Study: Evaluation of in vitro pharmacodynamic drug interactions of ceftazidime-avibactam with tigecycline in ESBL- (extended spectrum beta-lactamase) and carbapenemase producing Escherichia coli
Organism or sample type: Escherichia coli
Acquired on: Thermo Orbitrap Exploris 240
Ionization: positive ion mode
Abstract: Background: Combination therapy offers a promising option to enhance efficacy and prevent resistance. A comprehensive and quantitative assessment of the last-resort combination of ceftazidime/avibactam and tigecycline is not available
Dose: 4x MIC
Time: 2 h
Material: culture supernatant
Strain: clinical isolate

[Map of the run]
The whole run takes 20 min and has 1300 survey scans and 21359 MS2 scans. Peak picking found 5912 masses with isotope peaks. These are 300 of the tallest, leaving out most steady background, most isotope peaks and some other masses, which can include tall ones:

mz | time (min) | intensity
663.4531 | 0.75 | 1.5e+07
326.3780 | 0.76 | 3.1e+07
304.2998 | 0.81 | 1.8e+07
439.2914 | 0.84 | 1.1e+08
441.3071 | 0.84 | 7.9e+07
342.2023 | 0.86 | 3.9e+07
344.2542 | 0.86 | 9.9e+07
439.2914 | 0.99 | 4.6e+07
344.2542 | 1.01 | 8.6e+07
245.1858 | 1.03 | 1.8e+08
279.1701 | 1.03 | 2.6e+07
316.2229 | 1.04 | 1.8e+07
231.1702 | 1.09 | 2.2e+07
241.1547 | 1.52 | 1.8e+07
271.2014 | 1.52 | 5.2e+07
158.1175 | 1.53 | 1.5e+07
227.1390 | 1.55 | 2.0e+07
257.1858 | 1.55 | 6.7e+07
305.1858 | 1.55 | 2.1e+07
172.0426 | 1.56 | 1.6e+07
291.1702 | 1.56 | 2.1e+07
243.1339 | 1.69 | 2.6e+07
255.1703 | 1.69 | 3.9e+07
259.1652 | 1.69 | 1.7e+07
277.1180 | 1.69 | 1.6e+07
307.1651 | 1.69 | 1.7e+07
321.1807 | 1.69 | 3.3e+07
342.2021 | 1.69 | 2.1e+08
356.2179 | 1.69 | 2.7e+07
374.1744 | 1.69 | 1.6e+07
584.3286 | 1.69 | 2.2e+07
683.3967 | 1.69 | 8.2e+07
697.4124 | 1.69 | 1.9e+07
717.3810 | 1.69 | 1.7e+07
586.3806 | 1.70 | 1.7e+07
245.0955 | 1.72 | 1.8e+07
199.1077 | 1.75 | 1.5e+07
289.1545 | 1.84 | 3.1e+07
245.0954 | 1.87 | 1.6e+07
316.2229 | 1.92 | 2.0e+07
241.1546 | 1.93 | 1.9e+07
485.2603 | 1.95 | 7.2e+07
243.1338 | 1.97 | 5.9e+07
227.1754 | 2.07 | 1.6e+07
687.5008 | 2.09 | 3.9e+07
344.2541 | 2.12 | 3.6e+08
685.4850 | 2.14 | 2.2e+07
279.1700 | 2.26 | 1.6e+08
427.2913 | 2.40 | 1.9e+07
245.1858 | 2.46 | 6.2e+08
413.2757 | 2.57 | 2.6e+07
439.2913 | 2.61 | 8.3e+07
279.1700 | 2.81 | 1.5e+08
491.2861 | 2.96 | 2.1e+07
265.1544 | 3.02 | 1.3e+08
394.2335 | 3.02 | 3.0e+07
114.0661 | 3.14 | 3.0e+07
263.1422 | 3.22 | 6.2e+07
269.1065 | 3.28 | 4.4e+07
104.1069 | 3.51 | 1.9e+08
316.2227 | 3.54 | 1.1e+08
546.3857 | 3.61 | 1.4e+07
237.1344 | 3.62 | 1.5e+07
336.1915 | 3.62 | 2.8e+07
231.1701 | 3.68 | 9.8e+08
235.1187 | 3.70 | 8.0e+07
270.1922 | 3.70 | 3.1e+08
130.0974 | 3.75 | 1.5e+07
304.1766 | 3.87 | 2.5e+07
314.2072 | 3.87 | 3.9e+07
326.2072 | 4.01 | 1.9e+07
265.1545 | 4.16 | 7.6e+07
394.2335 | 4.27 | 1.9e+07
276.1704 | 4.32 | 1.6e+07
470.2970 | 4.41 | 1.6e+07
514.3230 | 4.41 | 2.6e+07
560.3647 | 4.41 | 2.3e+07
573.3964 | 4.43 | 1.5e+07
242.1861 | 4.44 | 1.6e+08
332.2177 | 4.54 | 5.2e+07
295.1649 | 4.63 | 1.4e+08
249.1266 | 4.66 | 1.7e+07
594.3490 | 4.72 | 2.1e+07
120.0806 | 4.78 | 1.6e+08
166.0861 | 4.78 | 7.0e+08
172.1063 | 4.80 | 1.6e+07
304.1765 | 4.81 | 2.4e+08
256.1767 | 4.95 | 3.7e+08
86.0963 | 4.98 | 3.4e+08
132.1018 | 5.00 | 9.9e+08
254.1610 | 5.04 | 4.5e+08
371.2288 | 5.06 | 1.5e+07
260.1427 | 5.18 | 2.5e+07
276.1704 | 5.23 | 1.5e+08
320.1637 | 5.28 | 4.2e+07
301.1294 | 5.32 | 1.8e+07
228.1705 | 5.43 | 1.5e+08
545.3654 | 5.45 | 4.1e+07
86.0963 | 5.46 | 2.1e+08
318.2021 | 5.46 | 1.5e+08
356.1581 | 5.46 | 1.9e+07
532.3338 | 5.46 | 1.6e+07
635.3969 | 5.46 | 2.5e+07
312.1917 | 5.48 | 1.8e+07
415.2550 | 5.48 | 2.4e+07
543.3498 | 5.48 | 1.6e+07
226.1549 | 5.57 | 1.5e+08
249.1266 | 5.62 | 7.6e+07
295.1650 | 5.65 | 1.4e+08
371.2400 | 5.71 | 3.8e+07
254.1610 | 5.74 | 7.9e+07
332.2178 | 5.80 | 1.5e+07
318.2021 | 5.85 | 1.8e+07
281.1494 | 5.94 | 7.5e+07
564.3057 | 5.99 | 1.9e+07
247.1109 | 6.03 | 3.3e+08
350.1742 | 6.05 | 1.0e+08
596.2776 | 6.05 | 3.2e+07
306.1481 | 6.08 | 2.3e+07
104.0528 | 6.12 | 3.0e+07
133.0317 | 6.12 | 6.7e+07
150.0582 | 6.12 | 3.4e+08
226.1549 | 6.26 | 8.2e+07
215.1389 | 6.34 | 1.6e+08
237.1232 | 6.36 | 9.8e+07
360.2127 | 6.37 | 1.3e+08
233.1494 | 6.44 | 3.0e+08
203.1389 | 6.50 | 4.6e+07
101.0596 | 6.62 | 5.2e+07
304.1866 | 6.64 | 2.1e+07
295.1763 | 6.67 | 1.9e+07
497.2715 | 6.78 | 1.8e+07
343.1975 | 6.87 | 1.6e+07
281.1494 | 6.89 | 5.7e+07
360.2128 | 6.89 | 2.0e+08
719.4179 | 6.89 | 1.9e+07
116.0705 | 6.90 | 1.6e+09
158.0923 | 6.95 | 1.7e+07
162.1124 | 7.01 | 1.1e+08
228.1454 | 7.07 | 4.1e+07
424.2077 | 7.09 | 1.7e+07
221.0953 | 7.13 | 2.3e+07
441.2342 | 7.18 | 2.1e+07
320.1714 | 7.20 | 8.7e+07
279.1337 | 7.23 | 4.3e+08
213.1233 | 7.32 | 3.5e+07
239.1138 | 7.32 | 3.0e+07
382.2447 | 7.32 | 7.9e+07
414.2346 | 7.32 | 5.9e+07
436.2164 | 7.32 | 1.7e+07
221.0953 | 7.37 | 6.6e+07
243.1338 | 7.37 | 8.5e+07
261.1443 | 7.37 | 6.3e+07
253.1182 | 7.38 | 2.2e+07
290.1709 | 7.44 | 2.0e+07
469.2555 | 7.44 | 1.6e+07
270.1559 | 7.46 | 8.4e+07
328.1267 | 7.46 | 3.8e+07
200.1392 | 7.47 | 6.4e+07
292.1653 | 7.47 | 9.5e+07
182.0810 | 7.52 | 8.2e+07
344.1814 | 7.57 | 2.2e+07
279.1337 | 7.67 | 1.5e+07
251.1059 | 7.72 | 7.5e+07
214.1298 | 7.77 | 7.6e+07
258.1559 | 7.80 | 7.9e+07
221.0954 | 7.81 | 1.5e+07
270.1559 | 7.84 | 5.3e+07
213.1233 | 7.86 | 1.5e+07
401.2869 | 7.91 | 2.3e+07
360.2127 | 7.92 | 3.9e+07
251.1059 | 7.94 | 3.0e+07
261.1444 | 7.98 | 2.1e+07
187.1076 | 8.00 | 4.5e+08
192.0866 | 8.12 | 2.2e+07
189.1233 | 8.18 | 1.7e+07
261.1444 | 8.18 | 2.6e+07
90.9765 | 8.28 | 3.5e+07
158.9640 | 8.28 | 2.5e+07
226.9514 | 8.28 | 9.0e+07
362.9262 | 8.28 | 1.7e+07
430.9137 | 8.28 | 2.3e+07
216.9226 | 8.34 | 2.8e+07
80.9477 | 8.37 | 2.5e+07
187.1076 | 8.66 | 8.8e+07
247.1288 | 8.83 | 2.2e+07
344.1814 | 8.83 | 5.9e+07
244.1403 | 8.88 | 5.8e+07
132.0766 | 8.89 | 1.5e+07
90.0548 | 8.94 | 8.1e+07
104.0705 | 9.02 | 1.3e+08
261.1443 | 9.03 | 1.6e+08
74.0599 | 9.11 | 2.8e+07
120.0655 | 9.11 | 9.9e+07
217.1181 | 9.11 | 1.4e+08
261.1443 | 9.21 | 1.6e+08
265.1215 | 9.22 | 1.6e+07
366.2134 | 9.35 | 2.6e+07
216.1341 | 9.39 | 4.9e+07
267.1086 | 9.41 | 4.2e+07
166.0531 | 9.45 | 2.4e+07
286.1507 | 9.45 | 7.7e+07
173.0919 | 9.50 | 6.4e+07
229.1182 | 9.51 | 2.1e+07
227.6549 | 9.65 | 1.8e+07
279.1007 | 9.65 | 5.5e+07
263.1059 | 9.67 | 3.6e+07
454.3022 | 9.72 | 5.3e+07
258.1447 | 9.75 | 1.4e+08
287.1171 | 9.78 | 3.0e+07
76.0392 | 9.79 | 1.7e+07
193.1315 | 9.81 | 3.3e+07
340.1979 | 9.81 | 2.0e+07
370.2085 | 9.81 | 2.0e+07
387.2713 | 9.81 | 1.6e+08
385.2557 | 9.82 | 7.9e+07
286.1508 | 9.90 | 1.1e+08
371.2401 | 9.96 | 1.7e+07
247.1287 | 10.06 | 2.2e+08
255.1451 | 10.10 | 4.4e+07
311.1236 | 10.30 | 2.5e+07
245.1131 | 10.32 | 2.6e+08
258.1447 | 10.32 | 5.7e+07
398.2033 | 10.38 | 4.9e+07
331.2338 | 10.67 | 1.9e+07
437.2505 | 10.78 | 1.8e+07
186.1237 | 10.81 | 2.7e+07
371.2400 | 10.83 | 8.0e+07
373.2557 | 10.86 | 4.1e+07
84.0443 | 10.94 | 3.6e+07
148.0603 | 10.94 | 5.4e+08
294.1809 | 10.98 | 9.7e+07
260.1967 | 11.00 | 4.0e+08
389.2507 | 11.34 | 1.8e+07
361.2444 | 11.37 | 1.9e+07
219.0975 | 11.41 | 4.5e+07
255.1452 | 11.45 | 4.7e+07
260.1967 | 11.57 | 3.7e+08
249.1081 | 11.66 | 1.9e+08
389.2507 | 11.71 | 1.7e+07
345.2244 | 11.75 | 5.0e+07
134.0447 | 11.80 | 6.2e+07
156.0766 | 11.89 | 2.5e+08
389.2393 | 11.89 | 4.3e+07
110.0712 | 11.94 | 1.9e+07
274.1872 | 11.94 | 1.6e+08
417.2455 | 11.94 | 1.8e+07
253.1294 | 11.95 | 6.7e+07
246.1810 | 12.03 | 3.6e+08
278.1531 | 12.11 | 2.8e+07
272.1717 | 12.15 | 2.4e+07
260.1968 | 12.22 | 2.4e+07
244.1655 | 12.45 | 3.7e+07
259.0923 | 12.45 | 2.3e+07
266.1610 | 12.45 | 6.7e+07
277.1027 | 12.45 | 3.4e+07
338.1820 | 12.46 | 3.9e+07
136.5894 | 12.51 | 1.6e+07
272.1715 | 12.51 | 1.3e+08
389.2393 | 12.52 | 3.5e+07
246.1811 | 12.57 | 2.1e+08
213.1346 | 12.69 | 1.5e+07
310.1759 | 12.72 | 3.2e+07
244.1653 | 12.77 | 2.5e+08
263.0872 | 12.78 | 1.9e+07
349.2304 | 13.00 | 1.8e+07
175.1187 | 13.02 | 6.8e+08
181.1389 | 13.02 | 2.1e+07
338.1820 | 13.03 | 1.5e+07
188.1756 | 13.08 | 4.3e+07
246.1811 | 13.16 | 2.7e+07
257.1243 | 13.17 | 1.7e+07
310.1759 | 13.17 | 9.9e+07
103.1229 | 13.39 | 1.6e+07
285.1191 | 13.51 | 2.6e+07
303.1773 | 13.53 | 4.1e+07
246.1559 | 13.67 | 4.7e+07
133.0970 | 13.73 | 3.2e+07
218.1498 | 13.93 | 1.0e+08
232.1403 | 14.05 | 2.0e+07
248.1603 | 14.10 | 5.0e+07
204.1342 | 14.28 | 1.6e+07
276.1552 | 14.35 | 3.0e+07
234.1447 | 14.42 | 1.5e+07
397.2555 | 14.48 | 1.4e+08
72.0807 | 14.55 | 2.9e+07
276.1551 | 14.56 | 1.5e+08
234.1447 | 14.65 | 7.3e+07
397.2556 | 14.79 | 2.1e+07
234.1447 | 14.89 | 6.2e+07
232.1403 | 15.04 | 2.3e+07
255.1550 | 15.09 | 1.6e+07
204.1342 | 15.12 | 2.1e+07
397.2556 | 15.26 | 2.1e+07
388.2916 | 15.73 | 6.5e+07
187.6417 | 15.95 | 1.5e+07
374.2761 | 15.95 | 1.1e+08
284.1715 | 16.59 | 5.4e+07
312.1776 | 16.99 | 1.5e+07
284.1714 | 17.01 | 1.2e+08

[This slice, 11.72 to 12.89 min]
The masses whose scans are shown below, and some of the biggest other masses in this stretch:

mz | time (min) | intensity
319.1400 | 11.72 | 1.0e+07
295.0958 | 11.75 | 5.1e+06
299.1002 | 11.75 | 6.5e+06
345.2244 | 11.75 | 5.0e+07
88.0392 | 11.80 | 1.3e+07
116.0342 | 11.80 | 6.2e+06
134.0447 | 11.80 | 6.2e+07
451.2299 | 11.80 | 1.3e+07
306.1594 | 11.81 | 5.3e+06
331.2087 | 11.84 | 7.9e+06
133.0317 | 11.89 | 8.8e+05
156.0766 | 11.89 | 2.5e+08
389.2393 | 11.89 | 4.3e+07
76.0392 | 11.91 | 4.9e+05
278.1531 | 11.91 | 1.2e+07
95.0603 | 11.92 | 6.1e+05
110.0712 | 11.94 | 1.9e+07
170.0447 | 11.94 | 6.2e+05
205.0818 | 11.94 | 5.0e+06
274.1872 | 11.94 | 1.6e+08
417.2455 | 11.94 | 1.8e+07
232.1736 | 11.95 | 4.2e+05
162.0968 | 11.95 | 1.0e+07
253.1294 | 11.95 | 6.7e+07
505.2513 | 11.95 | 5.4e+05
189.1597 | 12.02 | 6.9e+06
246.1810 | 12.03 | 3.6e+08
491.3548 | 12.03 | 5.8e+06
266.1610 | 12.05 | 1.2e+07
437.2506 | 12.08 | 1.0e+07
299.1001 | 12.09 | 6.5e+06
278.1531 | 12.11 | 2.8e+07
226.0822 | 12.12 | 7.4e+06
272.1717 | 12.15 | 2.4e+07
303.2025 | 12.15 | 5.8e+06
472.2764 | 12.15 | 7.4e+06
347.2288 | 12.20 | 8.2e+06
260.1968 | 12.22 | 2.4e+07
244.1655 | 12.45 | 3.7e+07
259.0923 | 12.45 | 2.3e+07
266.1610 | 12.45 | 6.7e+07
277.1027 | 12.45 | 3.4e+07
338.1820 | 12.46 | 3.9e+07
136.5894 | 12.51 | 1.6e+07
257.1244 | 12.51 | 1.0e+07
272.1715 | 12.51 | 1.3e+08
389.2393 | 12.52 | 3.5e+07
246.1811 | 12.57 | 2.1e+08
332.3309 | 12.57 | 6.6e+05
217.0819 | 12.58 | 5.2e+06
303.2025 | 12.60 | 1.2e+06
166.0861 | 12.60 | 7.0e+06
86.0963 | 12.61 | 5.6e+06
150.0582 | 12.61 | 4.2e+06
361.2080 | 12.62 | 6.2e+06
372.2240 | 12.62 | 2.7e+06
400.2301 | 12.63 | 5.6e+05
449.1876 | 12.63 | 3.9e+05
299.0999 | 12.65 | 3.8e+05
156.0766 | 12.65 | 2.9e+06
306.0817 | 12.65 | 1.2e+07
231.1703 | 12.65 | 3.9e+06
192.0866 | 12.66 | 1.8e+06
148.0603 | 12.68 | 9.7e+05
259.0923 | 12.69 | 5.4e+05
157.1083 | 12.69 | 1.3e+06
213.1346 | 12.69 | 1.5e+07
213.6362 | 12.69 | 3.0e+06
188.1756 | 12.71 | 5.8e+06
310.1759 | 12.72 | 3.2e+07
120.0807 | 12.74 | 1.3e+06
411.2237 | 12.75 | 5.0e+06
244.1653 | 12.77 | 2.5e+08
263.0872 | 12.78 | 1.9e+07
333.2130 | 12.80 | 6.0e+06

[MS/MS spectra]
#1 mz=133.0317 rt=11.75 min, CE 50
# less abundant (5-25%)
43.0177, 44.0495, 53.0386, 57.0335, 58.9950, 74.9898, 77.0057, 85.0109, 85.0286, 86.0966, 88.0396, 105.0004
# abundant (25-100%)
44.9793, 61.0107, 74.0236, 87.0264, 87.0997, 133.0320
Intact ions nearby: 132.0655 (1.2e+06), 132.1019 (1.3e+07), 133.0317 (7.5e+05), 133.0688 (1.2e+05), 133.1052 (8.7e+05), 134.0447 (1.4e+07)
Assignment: Neutral losses: CH2O2 to 87.0264. Small ions: 85.0286 C4H5O2+, 57.0335 C3H5O+, 53.0386 C4H5+, 43.0177 C2H3O+. No formula scored well. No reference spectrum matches. The spectrum may be mixed.

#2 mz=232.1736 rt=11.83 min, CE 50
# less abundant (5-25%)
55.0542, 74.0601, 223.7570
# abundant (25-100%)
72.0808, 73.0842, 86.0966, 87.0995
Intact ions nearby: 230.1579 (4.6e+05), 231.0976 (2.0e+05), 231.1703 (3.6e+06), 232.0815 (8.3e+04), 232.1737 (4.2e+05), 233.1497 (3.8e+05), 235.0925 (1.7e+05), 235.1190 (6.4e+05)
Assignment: Ion C11H23N2O3+, likely [M+H]+ of C11H22N2O3; structure open. The selected precursor is its M+1 isotope peak.

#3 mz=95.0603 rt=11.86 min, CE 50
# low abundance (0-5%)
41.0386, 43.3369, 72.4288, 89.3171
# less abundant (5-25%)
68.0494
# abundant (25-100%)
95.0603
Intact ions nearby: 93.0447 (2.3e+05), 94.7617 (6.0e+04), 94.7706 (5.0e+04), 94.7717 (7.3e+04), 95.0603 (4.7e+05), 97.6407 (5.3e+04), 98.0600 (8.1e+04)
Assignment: Ion C5H7N2+, likely [M+H]+ of C5H6N2; structure open. This scan alone may not settle the call.
Annotated peaks: m/z 41.0386 C3H5+ (C2H2N2 lost); m/z 68.0494 C4H6N+ (HCN lost); m/z 95.0603 C5H7N2+ (precursor)
Structure candidates for C5H6N2 [M+H]+, most likely first: 1-Vinylimidazole, C=Cn1ccnc1 0.19; 3-Pyridinamine, Nc1cccnc1 0.04; not listed 0.77

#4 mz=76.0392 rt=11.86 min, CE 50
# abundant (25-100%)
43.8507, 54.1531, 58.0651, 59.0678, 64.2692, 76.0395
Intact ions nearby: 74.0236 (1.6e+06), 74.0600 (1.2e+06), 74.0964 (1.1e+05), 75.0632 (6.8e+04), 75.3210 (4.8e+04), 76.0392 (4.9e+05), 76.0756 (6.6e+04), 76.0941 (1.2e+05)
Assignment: Tentative composition C2H6NO2+. Much of the strong signal is not assigned to this ion.

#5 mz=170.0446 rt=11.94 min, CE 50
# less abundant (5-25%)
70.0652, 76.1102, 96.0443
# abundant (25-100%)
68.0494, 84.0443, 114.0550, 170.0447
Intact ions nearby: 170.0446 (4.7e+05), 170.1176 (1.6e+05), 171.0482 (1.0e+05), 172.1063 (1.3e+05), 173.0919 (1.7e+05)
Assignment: Neutral losses: C2H2O3 to 96.0443, C3H2O3 to 84.0443. Small ions: 114.0550 C5H8NO2+, 96.0443 C5H6NO+, 84.0443 C4H6NO+, 68.0494 C4H6N+. No formula scored well. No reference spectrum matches.

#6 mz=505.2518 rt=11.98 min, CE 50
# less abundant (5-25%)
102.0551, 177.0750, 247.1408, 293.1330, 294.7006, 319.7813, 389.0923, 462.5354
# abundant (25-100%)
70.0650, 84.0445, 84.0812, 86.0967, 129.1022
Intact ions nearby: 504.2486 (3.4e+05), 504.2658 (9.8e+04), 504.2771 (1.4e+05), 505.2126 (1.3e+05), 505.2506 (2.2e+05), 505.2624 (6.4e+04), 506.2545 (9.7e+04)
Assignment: Ion C21H38N5O7S+, likely [M+H]+ of C21H37N5O7S; structure open. The selected precursor is its M+1 isotope peak.

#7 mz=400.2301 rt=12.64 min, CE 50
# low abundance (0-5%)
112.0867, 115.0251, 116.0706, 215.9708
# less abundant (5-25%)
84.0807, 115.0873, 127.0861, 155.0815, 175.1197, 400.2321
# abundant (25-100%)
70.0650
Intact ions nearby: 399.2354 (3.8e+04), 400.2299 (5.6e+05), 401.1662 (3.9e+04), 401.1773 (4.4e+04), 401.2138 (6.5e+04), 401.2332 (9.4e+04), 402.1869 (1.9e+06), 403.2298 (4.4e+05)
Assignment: Ion C16H30N7O5+, likely [M+H]+ of C16H29N7O5; structure open.
Annotated peaks: m/z 70.0650 C4H8N+; m/z 84.0807 C5H10N+; m/z 112.0867 C5H10N3+; m/z 115.0873 C5H11N2O+; m/z 116.0706 C5H10NO2+; m/z 127.0861 C6H11N2O+; m/z 155.0815 C7H11N2O2+; m/z 175.1197 C6H15N4O2+; m/z 400.2321 C16H30N7O5+ (precursor)

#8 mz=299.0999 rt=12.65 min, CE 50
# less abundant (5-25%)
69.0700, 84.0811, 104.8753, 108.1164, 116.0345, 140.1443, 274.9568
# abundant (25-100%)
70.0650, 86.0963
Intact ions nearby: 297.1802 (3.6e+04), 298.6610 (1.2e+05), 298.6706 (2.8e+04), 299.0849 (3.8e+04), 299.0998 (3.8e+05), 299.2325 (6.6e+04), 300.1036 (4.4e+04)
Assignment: Ion C9H20N2O7P+, likely [M+H]+ of C9H19N2O7P; structure open.
Annotated peaks: m/z 69.0700 C5H9+; m/z 70.0650 C4H8N+; m/z 84.0811 C5H10N+; m/z 86.0963 C5H12N+; m/z 116.0345 C4H6NO3+; m/z 140.1443 C9H18N+
Structure candidates for C9H19N2O7P [M+H]+, most likely first: CCC(C)C(N)C(=O)NC(COP(=O)(O)O)C(=O)O (in silico) 0.19; CC(C)CC(N)C(=O)NC(COP(=O)(O)O)C(=O)O (in silico) 0.04; not listed 0.77

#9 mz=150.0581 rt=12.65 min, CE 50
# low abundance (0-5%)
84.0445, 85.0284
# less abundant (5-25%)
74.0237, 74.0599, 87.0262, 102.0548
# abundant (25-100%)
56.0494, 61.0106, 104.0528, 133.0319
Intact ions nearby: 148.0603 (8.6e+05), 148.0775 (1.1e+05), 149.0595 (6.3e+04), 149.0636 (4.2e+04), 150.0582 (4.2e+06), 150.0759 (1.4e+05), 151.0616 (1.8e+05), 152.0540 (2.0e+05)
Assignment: [M+H]+, C5H11NO2S, CSCCC(N)C(=O)O, Methionine [level 2].
Annotated peaks: m/z 56.0494 C3H6N+ (C2H6O2S lost); m/z 61.0106 C2H5S+ (C3H7NO2 lost); m/z 74.0237 C2H4NO2+ (C3H8S lost); m/z 74.0599 C3H8NO+ (C2H4OS lost); m/z 84.0445 C4H6NO+; m/z 85.0284 C4H5O2+; m/z 87.0262 C4H7S+ (CH5NO2 lost); m/z 102.0548 C4H8NO2+ (CH4S lost); m/z 104.0528 C4H10NS+ (CH2O2 lost); m/z 133.0319 C5H9O2S+ (NH3 lost)

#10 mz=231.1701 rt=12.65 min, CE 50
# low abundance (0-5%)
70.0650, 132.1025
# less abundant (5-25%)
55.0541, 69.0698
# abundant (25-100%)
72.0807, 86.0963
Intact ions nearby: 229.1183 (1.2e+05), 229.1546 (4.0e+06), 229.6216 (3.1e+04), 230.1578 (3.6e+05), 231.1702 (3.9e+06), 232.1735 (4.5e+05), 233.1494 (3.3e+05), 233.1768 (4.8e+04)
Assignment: Level 3: C11H22N2O3 | [M+H]+ | ValylIsoleucine or isomer | CCC(C)C(NC(=O)C(N)C(C)C)C(=O)O Ambiguous: Leucylvaline (CC(C)CC(N)C(=O)NC(C(=O)O)C(C)C) fits too.
Annotated peaks: m/z 55.0541 C4H7+; m/z 70.0650 C4H8N+; m/z 72.0807 C4H10N+; m/z 86.0963 C5H12N+; m/z 132.1025 C6H14NO2+ (C5H9NO lost)

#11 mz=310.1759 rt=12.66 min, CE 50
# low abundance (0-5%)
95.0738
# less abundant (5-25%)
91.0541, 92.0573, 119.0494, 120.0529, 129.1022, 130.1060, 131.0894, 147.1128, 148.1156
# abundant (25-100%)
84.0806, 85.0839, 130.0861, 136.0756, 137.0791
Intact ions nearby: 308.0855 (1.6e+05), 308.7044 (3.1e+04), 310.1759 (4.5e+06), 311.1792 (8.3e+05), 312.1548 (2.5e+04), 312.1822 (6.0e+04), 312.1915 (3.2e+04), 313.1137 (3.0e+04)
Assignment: Composition C15H24N3O4+; not identified further.
Annotated peaks: m/z 84.0806 C5H10N+; m/z 91.0541 C7H7+; m/z 119.0494 C8H7O+; m/z 129.1022 C6H13N2O+; m/z 130.0861 C6H12NO2+; m/z 136.0756 C8H10NO+; m/z 147.1128 C6H15N2O2+

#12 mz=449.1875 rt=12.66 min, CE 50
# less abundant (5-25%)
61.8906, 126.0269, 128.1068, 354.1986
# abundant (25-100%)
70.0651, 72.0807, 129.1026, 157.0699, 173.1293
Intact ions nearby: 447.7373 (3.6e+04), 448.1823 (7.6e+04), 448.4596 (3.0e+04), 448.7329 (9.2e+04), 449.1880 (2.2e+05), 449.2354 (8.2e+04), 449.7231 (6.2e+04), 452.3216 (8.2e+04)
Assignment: Ion C17H29N4O10+, likely [M+H]+ of C17H28N4O10; structure open. This scan alone may not settle the call.
Annotated peaks: m/z 70.0651 C4H8N+; m/z 72.0807 C4H10N+; m/z 128.1068 C7H14NO+; m/z 129.1026 C6H13N2O+; m/z 173.1293 C8H17N2O2+
Structure candidates for C17H28N4O10 [M+H]+, most likely first: CC(C)C(NC(=O)C(N)C(C)O)C(=O)NC(CC(=O)O)C(=O)NC(CC(=O)O)C(=O)O (in silico) 0.08; CC(C)C(NC(=O)C(N)C(C)O)C(=O)NC(CC(=O)NC(CC(=O)O)C(=O)O)C(=O)O (in silico) 0.04; not listed 0.88

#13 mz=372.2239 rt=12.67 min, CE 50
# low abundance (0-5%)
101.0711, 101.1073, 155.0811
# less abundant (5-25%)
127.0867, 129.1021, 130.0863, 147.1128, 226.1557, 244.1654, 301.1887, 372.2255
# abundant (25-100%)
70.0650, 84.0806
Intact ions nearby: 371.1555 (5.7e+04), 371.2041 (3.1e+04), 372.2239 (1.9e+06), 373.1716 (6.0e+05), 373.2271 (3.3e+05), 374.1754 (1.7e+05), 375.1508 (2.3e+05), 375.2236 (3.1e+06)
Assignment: Ion C16H30N5O5+, likely [M+H]+ of C16H29N5O5; structure open.
Annotated peaks: m/z 70.0650 C4H8N+; m/z 84.0806 C5H10N+; m/z 127.0867 C6H11N2O+; m/z 129.1021 C6H13N2O+; m/z 130.0863 C6H12NO2+; m/z 147.1128 C6H15N2O2+; m/z 226.1557 C11H20N3O2+; m/z 244.1654 C11H22N3O3+; m/z 372.2255 C16H30N5O5+ (precursor)
Structure candidates for C16H29N5O5 [M+H]+, most likely first: CC(N)C(=O)NCC(=O)N1CCCC1C(=O)NC(CCCCN)C(=O)O (in silico) 0.23; not listed 0.77

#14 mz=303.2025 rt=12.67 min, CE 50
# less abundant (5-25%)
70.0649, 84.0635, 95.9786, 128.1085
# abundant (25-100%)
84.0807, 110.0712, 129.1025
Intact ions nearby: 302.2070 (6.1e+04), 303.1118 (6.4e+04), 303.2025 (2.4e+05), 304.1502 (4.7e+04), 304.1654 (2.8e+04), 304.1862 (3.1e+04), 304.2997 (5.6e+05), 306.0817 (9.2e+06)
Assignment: Ion C13H27N4O4+, likely [M+H]+ of C13H26N4O4; structure open.
Annotated peaks: m/z 70.0649 C4H8N+; m/z 84.0807 C5H10N+; m/z 110.0712 C5H8N3+; m/z 129.1025 C6H13N2O+

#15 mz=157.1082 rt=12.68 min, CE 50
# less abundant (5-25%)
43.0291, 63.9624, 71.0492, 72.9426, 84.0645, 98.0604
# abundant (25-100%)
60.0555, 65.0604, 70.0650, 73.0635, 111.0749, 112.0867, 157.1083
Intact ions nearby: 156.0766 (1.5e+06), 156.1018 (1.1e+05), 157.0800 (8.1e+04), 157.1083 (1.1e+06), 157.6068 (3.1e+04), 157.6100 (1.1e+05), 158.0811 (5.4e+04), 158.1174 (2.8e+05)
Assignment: Composition C6H13N4O+; not identified further.
Annotated peaks: m/z 70.0650 C4H8N+ (C2H5N3O lost); m/z 71.0492 C4H7O+ (C2H6N4 lost); m/z 98.0604 C5H8NO+ (CH5N3 lost); m/z 112.0867 C5H10N3+ (CH3NO lost); m/z 157.1083 C6H13N4O+ (precursor)

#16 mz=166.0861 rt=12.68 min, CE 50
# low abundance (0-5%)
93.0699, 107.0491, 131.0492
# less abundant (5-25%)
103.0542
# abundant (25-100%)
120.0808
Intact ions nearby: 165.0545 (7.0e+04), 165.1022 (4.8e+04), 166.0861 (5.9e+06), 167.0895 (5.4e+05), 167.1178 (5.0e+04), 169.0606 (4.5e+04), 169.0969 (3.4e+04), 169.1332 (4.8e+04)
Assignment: Level 2: Phenylalanine | C9H11NO2 | [M+H]+ | NC(Cc1ccccc1)C(=O)O.
Annotated peaks: m/z 93.0699 C7H9+ (C2H3NO2 lost); m/z 103.0542 C8H7+ (CH5NO2 lost); m/z 107.0491 C7H7O+ (C2H5NO lost); m/z 120.0808 C8H10N+ (CH2O2 lost); m/z 131.0492 C9H7O+ (H2O + NH3 lost)

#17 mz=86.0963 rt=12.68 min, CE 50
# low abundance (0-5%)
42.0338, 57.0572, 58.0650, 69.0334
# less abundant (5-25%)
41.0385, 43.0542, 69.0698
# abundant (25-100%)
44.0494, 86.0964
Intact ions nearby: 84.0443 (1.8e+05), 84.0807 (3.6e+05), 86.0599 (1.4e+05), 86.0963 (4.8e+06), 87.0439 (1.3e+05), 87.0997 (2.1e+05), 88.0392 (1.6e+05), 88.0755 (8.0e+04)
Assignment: Composition C5H12N+; not identified further. Possibly formed in the source.
Annotated peaks: m/z 41.0385 C3H5+ (C2H7N lost); m/z 42.0338 C2H4N+ (C3H8 lost); m/z 43.0542 C3H7+ (C2H5N lost); m/z 44.0494 C2H6N+ (C3H6 lost); m/z 69.0698 C5H9+ (NH3 lost); m/z 86.0964 C5H12N+ (precursor)

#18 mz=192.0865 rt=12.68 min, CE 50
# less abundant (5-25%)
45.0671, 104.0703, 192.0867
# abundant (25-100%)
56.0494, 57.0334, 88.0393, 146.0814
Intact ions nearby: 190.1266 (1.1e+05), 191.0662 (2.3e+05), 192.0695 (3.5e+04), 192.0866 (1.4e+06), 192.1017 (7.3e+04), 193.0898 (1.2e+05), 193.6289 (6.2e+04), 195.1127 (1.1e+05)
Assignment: Ion C7H14NO5+, likely [M+H]+ of C7H13NO5; structure open. Likely class: Carboxylic acids and derivatives.
Annotated peaks: m/z 56.0494 C3H6N+; m/z 57.0334 C3H5O+; m/z 88.0393 C3H6NO2+; m/z 104.0703 C4H10NO2+ (C3H4O3 lost); m/z 146.0814 C6H12NO3+ (CH2O2 lost); m/z 192.0867 C7H14NO5+ (precursor)
Structure candidates for C7H13NO5 [M+H]+, most likely first: CC1(C(=O)O)NC(CO)(CO)CO1 0.34; not listed 0.66

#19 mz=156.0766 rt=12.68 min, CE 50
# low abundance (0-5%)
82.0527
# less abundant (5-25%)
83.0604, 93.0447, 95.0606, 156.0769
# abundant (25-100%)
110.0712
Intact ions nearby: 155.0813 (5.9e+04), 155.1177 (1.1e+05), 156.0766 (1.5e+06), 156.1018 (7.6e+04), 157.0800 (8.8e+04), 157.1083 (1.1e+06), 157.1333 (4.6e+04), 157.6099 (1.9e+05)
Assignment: histidine, C6H9N3O2, [M+H]+, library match (level 2). SMILES NC(Cc1cnc[nH]1)C(=O)O.
Annotated peaks: m/z 83.0604 C4H7N2+ from *Cc1cnc[nH]1; m/z 93.0447 C5H5N2+ (CH5NO2 lost); m/z 95.0606 C5H7N2+ (CH3NO2 lost); m/z 110.0712 C5H8N3+ histidine immonium; m/z 156.0769 C6H10N3O2+ (precursor)

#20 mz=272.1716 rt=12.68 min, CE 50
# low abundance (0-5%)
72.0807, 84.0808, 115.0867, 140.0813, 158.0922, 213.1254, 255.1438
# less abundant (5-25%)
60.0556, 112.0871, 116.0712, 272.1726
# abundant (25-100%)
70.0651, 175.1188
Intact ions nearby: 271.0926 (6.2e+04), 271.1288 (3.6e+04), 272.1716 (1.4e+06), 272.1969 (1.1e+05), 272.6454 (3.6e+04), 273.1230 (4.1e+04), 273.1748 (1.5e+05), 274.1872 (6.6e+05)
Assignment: Ion C11H22N5O3+, likely [M+H]+ of C11H21N5O3; structure open. Likely class: Carboxylic acids and derivatives.
Annotated peaks: m/z 70.0651 C4H8N+; m/z 112.0871 C5H10N3+; m/z 116.0712 C5H10NO2+; m/z 158.0922 C6H12N3O2+; m/z 175.1188 C6H15N4O2+ (C5H7NO lost); m/z 272.1726 C11H22N5O3+ (precursor)
Structure candidates for C11H21N5O3 [M+H]+, most likely first: NC(N)=NCCCC(N)C(=O)N1CCCC1C(=O)O 0.40; Prolylarginine, N=C(N)NCCCC(NC(=O)C1CCCN1)C(=O)O 0.07; not listed 0.53

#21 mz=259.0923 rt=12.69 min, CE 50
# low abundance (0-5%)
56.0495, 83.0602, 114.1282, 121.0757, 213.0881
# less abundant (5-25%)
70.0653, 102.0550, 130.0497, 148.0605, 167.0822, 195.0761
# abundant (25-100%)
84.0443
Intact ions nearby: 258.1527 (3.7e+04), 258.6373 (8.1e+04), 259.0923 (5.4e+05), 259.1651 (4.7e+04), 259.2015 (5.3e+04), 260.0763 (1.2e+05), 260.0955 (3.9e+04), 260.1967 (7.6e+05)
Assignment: Composition C10H15N2O6+; not identified further.
Annotated peaks: m/z 56.0495 C3H6N+; m/z 70.0653 C4H8N+; m/z 84.0443 C4H6NO+; m/z 102.0550 C4H8NO2+; m/z 121.0757 C7H9N2+; m/z 130.0497 C5H8NO3+; m/z 148.0605 C5H10NO4+; m/z 167.0822 C8H11N2O2+ (C2H4O4 lost); m/z 195.0761 C9H11N2O3+ (CH2O2 + H2O lost)

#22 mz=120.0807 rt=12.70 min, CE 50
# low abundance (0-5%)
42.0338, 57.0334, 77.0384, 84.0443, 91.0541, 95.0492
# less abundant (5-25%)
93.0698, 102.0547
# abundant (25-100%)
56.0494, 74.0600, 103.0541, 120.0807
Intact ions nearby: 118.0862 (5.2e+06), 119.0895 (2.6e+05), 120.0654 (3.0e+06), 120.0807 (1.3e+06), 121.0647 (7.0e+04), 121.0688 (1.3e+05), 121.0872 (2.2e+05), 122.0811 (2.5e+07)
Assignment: Composition C8H10N+; not identified further. Possibly formed in the source.
Annotated peaks: m/z 56.0494 C3H6N+ (C5H4 lost); m/z 77.0384 C6H5+ (C2H5N lost); m/z 91.0541 C7H7+ (CH3N lost); m/z 93.0698 C7H9+ (HCN lost); m/z 103.0541 C8H7+ (NH3 lost); m/z 120.0807 C8H10N+ (precursor)

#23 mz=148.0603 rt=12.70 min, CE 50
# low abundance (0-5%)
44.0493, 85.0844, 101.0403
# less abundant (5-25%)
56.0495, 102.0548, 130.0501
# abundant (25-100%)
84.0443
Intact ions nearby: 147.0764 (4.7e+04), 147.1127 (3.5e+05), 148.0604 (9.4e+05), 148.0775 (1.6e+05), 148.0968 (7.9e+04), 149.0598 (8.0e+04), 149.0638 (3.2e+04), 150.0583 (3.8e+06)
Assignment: Composition C5H10NO4+; not identified further.
Annotated peaks: m/z 44.0493 C2H6N+; m/z 56.0495 C3H6N+ (C2H4O4 lost); m/z 84.0443 C4H6NO+ (CH2O2 + H2O lost); m/z 102.0548 C4H8NO2+ (CH2O2 lost); m/z 130.0501 C5H8NO3+ (H2O lost)

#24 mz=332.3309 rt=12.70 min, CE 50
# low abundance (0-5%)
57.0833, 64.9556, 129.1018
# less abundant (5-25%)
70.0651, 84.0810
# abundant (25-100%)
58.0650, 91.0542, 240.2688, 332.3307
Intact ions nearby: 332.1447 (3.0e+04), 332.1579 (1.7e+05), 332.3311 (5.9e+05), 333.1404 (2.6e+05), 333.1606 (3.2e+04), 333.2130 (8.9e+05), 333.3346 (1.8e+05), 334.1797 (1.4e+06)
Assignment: [M]+ of C23H42N: Benzyl-dimethyl-tetradecylammonium, CCCCCCCCCCCCCC[N+](C)(C)Cc1ccccc1, or an isomer much like it.
Annotated peaks: m/z 58.0650 C3H8N+; m/z 70.0651 C4H8N+; m/z 84.0810 C5H10N+; m/z 91.0542 C7H7+; m/z 240.2688 C16H34N+ (C7H8 lost); m/z 332.3307 C23H42N+ (precursor)

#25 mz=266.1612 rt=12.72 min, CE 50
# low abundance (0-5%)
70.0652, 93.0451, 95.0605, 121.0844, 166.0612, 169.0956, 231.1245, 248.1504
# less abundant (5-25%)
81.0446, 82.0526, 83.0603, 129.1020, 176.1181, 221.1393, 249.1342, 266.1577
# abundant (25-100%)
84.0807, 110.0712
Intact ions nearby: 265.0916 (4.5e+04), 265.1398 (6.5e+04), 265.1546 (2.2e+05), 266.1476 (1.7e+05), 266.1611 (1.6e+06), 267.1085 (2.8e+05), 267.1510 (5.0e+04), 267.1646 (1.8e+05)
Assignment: Composition C12H20N5O2+; not identified further.
Annotated peaks: m/z 70.0652 C4H8N+; m/z 81.0446 C4H5N2+; m/z 83.0603 C4H7N2+; m/z 84.0807 C5H10N+; m/z 95.0605 C5H7N2+; m/z 110.0712 C5H8N3+; m/z 129.1020 C6H13N2O+; m/z 166.0612 C7H8N3O2+; m/z 176.1181 C10H14N3+ (C2H6N2O2 lost); m/z 231.1245 C12H15N4O+ (H2O + NH3 lost); m/z 249.1342 C12H17N4O2+ (NH3 lost)

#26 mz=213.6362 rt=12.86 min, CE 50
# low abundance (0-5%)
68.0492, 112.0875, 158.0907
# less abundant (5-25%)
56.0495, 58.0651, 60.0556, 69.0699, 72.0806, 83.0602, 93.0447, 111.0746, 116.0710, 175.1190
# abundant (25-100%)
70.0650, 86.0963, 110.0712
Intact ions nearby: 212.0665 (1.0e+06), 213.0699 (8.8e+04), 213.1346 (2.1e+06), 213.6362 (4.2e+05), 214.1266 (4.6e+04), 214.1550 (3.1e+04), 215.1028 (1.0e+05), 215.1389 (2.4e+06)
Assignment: No formula scored well. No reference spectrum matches.

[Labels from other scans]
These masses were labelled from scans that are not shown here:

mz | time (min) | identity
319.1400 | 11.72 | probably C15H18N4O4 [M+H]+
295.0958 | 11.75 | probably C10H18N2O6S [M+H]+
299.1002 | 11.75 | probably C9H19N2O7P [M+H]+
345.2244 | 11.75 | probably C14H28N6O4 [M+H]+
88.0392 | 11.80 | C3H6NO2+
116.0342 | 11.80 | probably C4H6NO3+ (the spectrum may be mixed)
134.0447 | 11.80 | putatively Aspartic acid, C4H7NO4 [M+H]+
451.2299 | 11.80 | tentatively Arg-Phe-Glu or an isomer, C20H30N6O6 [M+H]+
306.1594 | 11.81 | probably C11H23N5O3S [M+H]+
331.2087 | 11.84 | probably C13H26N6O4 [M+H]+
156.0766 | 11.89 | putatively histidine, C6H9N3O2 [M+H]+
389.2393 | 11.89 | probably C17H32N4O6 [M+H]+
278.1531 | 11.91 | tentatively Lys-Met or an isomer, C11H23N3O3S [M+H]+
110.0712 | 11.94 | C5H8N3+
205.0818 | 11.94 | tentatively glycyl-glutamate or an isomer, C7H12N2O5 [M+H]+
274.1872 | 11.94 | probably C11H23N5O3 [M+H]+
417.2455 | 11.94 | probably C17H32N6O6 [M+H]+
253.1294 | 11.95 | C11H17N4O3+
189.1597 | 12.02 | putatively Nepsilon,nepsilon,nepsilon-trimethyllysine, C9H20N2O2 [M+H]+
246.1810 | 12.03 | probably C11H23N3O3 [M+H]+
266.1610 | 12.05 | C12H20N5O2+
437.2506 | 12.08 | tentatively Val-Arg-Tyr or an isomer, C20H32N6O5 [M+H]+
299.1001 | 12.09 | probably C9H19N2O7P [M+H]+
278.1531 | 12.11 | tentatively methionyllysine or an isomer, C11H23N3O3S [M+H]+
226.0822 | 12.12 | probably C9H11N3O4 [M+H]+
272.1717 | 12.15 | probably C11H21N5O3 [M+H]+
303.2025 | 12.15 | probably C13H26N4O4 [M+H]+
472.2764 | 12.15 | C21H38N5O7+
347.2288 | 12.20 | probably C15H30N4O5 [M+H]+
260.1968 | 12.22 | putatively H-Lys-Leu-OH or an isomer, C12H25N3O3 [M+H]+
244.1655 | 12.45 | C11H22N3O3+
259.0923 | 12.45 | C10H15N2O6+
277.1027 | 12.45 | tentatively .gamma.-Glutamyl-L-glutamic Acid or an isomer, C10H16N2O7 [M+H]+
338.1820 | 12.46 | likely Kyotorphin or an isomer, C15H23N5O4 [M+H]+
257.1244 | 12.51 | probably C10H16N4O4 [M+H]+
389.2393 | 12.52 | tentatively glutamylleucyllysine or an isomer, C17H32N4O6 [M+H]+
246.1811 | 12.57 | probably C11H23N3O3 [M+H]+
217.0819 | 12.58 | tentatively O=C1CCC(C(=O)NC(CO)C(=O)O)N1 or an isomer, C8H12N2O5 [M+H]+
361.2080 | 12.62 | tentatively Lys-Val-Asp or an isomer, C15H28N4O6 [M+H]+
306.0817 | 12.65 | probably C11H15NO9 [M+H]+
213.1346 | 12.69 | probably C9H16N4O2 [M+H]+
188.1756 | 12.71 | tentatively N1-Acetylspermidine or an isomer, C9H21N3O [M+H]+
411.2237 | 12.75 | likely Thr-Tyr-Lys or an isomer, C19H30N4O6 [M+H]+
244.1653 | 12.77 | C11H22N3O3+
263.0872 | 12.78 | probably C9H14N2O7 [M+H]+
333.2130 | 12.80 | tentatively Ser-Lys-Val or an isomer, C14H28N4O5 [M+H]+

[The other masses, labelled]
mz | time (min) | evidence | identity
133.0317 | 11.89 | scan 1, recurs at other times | unknown (perhaps background, or a peak's tail)
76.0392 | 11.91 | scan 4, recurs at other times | tentatively C2H6NO2+ (the spectrum may be mixed) (perhaps background, or a peak's tail)
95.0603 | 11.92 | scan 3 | probably C5H6N2 [M+H]+
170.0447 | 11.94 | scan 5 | unknown
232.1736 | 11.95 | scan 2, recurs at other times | perhaps an isotope peak of C11H23N2O3+ (perhaps background, or a peak's tail)
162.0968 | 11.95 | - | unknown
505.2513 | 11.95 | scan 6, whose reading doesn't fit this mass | unknown
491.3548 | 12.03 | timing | probably [2M+H]+ of the molecule that gives 246.1810 (C11H23N3O3)
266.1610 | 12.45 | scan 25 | C12H20N5O2+
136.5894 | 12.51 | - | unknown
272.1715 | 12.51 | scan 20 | probably C11H21N5O3 [M+H]+
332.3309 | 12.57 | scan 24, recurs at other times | Benzyl-dimethyl-tetradecylammonium or an isomer, C23H42N [M]+, usually a lab contaminant (perhaps background, or a peak's tail)
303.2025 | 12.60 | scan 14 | probably C13H26N4O4 [M+H]+
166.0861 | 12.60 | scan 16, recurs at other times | putatively Phenylalanine, C9H11NO2 [M+H]+ (perhaps background, or a peak's tail)
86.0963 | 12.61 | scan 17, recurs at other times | C5H12N+ (perhaps background, or a peak's tail)
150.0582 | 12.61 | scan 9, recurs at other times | putatively Methionine, C5H11NO2S [M+H]+ (perhaps background, or a peak's tail)
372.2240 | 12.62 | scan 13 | probably C16H29N5O5 [M+H]+
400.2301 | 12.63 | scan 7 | probably C16H29N7O5 [M+H]+
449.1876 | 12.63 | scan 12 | probably C17H28N4O10 [M+H]+
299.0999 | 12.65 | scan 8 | probably C9H19N2O7P [M+H]+
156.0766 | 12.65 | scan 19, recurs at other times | putatively histidine, C6H9N3O2 [M+H]+ (perhaps background, or a peak's tail)
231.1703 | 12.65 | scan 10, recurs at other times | tentatively ValylIsoleucine or an isomer, C11H22N2O3 [M+H]+ (perhaps background, or a peak's tail)
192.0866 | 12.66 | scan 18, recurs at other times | probably C7H13NO5 [M+H]+ (perhaps background, or a peak's tail)
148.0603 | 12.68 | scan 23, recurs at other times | C5H10NO4+ (perhaps background, or a peak's tail)
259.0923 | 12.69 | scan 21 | C10H15N2O6+
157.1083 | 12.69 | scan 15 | C6H13N4O+
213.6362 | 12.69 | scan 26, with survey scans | probably an isotope peak of 213.1346
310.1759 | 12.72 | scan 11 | C15H24N3O4+
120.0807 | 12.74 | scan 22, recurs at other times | C8H10N+ (perhaps background, or a peak's tail)

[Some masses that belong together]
- At 12.03 min, 2 masses probably come from one molecule, C11H23N3O3: 246.1810 [M+H]+ and 491.3548 [2M+H]+.